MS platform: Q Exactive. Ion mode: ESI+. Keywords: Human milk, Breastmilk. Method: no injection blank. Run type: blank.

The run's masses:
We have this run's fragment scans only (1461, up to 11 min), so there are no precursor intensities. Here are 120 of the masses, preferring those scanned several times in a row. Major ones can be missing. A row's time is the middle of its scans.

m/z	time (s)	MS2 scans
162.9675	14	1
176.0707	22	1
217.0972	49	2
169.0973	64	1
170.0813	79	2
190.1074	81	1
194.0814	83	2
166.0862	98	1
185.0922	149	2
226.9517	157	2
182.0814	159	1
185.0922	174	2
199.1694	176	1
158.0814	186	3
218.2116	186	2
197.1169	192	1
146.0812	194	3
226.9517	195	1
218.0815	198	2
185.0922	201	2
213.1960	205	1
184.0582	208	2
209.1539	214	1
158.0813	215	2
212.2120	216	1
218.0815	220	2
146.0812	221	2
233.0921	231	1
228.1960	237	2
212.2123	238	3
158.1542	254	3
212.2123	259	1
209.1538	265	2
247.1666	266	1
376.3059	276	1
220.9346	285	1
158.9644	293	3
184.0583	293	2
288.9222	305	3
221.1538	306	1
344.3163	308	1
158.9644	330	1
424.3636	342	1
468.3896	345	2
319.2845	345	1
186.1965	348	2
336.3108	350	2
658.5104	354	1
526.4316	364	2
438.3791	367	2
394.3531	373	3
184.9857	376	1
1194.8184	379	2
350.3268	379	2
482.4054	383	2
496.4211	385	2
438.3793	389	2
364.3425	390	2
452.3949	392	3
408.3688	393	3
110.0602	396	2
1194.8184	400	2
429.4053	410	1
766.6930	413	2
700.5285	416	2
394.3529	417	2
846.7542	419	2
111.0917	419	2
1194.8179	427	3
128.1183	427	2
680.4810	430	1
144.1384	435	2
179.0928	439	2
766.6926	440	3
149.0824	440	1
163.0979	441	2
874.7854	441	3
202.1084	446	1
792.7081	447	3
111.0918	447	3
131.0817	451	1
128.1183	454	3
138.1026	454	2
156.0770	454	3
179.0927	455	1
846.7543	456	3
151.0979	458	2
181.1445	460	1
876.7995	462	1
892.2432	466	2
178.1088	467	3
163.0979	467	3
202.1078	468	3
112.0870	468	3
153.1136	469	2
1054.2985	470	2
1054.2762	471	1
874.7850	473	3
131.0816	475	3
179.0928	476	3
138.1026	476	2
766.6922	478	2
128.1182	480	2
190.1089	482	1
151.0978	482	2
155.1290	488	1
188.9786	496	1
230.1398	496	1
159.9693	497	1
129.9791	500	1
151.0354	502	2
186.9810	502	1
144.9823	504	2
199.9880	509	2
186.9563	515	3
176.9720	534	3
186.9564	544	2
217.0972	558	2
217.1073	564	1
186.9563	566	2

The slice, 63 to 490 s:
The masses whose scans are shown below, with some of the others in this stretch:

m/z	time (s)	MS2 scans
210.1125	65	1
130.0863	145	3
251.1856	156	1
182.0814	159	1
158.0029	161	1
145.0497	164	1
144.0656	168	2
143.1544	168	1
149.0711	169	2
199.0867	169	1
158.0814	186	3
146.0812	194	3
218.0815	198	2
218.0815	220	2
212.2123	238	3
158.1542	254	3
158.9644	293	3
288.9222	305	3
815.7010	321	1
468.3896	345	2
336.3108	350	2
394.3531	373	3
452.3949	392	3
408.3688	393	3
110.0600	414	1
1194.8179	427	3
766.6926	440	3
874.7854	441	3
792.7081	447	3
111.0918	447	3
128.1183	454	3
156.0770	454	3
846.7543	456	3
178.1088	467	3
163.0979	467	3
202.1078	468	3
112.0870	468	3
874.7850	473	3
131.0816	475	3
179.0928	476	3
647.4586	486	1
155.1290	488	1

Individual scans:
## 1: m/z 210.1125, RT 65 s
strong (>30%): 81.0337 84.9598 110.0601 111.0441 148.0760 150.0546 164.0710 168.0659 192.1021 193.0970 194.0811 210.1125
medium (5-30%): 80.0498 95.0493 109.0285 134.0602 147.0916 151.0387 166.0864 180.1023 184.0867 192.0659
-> The ion is C11H16NO3+. Estimated probability 1.00.
Possible structures for C11H15NO3 [M+H]+ (probability): Propoxur, CNC(=O)Oc1ccccc1OC(C)C: 16% | none of these: 84%
Assigned peaks: 210.1125: precursor | 194.0811: C10H12NO3+ | 192.1021: C11H14NO2+ | 180.1023: C10H14NO2+ | 168.0659: C8H10NO3+ | 166.0864: C9H12NO2+ | 164.0710: C9H10NO2+ | 151.0387: C8H7O3+ | 150.0546: C8H8NO2+ | 148.0760: C9H10NO+ | 134.0602: C8H8NO+ | 111.0441: C6H7O2+ | 110.0601: C6H8NO+ | 109.0285: C6H5O2+ | 95.0493: C6H7O+ | 81.0337: C5H5O+ | 80.0498: C5H6N+

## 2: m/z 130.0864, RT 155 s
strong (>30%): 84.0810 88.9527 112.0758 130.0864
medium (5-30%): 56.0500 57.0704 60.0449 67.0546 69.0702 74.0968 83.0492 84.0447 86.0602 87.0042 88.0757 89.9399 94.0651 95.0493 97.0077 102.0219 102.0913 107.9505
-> Ion C6H12NO2+, likely [M+H]+ of C6H11NO2; structure open. Estimated probability 0.81.
Assigned peaks: 130.0864: precursor | 112.0758: C6H10NO+ | 102.0913: C5H12NO+ | 95.0493: C6H7O+ | 94.0651: C6H8N+ | 88.0757: C4H10NO+ | 86.0602: C4H8NO+ | 84.0810: C5H10N+ | 84.0447: C4H6NO+ | 83.0492: C5H7O+ | 74.0968: C4H12N+ | 69.0702: C5H9+ | 67.0546: C5H7+ | 60.0449: C2H6NO+ | 57.0704: C4H9+ | 56.0500: C3H6N+

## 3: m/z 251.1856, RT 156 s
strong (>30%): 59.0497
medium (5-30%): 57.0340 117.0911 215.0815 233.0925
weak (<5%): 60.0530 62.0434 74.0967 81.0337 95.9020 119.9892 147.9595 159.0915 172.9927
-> Ion C12H27O5+, likely [M+H]+ of C12H26O5; structure open. Estimated probability 0.94.
Possible structures for C12H26O5 [M+H]+ (probability): Tetrapropylene glycol, CC(O)COC(C)COC(C)COC(C)CO: 52% | CC(O)COC(C)COCC(C)OCC(C)O: 5% | 1-[2-[2-(2-hydroxypropoxy)propoxy]propoxy]propan-2-ol, CC(O)COCC(C)OCC(C)OCC(C)O: 5% | CC(O)COCC(C)OC(C)COCC(C)O: 5% | none of these: 33%
Assigned peaks: 117.0911: C6H13O2+ | 81.0337: C5H5O+ | 59.0497: C3H7O+ | 57.0340: C3H5O+

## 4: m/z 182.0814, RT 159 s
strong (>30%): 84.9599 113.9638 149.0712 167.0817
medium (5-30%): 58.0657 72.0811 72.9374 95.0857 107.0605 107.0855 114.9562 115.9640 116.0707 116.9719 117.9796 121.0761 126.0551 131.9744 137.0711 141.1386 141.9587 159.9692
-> Tentative composition C9H12NO3+. This ion alone may not settle the call. Some main peaks are unassigned, so the spectrum may be mixed.

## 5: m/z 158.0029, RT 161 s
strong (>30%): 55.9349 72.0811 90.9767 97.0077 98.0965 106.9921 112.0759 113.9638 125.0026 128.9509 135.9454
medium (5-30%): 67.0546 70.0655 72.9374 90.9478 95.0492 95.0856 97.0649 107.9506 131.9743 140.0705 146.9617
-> Likely iron adduct ion: FeC5H10O2+. This scan alone may not settle the call. Estimated probability 0.95.

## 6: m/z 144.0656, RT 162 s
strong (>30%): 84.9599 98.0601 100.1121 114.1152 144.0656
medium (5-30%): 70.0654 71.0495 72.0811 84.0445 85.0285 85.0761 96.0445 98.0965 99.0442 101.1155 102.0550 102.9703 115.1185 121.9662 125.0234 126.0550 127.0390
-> The ion is C6H10NO3+. Some main peaks are unassigned, so the spectrum may be mixed.

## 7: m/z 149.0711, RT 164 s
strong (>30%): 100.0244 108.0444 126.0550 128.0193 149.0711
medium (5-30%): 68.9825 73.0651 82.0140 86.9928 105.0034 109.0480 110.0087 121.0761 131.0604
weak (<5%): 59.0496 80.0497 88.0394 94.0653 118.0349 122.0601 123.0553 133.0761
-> Tentative composition C8H9N2O+. This scan alone may not settle the call. Some main peaks are unassigned, so the spectrum may be mixed.

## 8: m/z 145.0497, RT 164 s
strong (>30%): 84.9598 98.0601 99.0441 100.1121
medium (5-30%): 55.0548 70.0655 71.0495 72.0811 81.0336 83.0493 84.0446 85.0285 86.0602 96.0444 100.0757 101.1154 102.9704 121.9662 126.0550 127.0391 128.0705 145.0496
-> The ion is C6H9O4+. Some main peaks are unassigned, so the spectrum may be mixed.

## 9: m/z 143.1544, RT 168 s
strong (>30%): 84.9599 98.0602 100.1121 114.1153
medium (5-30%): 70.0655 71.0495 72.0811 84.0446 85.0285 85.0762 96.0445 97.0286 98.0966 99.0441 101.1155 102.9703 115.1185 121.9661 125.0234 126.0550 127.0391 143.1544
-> Ion C8H19N2+, likely [M+H]+ of C8H18N2; structure open. Estimated probability 0.81.
Assigned peaks: 143.1544: precursor | 100.1121: C6H14N+ | 98.0966: C6H12N+ | 85.0762: C4H9N2+ | 72.0811: C4H10N+ | 70.0655: C4H8N+

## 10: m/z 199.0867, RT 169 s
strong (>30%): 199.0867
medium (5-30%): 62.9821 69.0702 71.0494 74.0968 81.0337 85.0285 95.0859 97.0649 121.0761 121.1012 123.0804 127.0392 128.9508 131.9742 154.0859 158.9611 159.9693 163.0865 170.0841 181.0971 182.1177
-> Tentative composition C12H11N2O+. This scan alone may not settle the call.

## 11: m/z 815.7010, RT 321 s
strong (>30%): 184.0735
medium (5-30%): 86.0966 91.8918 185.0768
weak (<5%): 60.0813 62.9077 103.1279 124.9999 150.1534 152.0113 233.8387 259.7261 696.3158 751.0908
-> SM 42:1;O2, C47H95N2O6P, [M+H]+; sphingomyelin by its class-specific fragments.
Assigned peaks: 184.0735: C5H15NO4P+ | 124.9999: C2H6O4P+ | 86.0966: C5H12N+

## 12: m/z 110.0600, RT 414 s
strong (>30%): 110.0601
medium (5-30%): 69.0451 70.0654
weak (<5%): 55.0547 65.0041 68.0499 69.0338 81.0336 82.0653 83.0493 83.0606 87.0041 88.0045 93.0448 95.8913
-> The ion is C6H8NO+. Estimated probability 1.00.
Assigned peaks: 110.0601: precursor | 83.0493: C5H7O+ | 82.0653: C5H8N+ | 81.0336: C5H5O+ | 69.0338: C4H5O+ | 68.0499: C4H6N+ | 55.0547: C4H7+

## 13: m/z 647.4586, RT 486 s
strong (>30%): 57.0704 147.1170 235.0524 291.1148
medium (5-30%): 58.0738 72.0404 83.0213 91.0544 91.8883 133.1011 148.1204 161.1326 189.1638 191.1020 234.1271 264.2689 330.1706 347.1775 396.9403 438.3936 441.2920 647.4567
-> Ion C42H64O3P+, likely [M+H]+ of C42H63O3P; structure open. Estimated probability 0.93.
Assigned peaks: 647.4567: precursor | 347.1775: C20H28O3P+ | 291.1148: C16H20O3P+ | 235.0524: C12H12O3P+ | 189.1638: C14H21+ | 161.1326: C12H17+ | 147.1170: C11H15+ | 133.1011: C10H13+ | 91.0544: C7H7+ | 57.0704: C4H9+

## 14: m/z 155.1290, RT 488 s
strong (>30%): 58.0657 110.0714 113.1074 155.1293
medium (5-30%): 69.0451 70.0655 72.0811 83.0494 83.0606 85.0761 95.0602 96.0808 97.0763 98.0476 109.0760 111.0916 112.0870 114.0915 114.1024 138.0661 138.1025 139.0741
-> The ion is C7H15N4+. Estimated probability 1.00.
Assigned peaks: 155.1293: precursor | 138.1025: C7H12N3+ | 114.1024: C5H12N3+ | 113.1074: C6H13N2+ | 112.0870: C5H10N3+ | 111.0916: C6H11N2+ | 110.0714: C5H8N3+ | 109.0760: C6H9N2+ | 97.0763: C5H9N2+ | 96.0808: C6H10N+ | 95.0602: C5H7N2+ | 85.0761: C4H9N2+ | 83.0606: C4H7N2+ | 72.0811: C4H10N+ | 70.0655: C4H8N+ | 69.0451: C3H5N2+ | 58.0657: C3H8N+

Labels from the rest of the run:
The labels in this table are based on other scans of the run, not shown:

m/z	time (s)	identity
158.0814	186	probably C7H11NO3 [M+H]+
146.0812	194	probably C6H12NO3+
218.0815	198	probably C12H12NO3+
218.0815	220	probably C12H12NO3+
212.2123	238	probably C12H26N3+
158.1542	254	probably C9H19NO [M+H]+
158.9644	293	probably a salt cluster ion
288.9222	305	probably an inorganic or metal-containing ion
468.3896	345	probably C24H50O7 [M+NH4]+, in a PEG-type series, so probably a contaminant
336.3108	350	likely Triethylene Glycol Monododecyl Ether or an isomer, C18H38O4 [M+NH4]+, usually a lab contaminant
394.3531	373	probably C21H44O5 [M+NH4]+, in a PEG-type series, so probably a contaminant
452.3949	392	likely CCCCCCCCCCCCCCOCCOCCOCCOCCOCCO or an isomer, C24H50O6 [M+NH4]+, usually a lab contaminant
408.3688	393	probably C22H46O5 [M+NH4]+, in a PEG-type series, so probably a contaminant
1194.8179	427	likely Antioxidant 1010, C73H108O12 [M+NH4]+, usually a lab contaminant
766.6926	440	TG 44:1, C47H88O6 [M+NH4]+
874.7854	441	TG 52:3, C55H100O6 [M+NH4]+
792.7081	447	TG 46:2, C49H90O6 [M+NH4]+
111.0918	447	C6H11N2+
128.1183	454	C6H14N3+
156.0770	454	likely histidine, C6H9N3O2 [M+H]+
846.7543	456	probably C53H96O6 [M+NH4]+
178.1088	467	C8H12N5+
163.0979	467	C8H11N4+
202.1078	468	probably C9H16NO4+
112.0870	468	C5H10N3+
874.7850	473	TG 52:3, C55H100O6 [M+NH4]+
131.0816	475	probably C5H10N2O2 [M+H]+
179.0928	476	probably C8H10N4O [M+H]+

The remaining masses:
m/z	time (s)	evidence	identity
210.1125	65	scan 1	C11H16NO3+
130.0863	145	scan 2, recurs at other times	probably C6H11NO2 [M+H]+ (perhaps background, or a peak's tail)
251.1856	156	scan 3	probably C12H26O5 [M+H]+
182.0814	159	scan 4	tentatively C9H12NO3+ (the spectrum may be mixed)
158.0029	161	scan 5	probably an iron adduct ion
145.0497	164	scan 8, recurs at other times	probably C6H9O4+ (the spectrum may be mixed) (perhaps background, or a peak's tail)
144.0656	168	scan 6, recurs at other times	probably C6H10NO3+ (the spectrum may be mixed) (perhaps background, or a peak's tail)
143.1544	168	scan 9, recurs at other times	probably C8H18N2 [M+H]+ (perhaps background, or a peak's tail)
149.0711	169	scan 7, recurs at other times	tentatively C8H9N2O+ (the spectrum may be mixed) (perhaps background, or a peak's tail)
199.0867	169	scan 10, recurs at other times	tentatively C12H11N2O+ (perhaps background, or a peak's tail)
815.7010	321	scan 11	SM 42:1;O2, C47H95N2O6P [M+H]+
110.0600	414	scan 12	C6H8NO+
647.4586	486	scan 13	probably C42H63O3P [M+H]+
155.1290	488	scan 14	C7H15N4+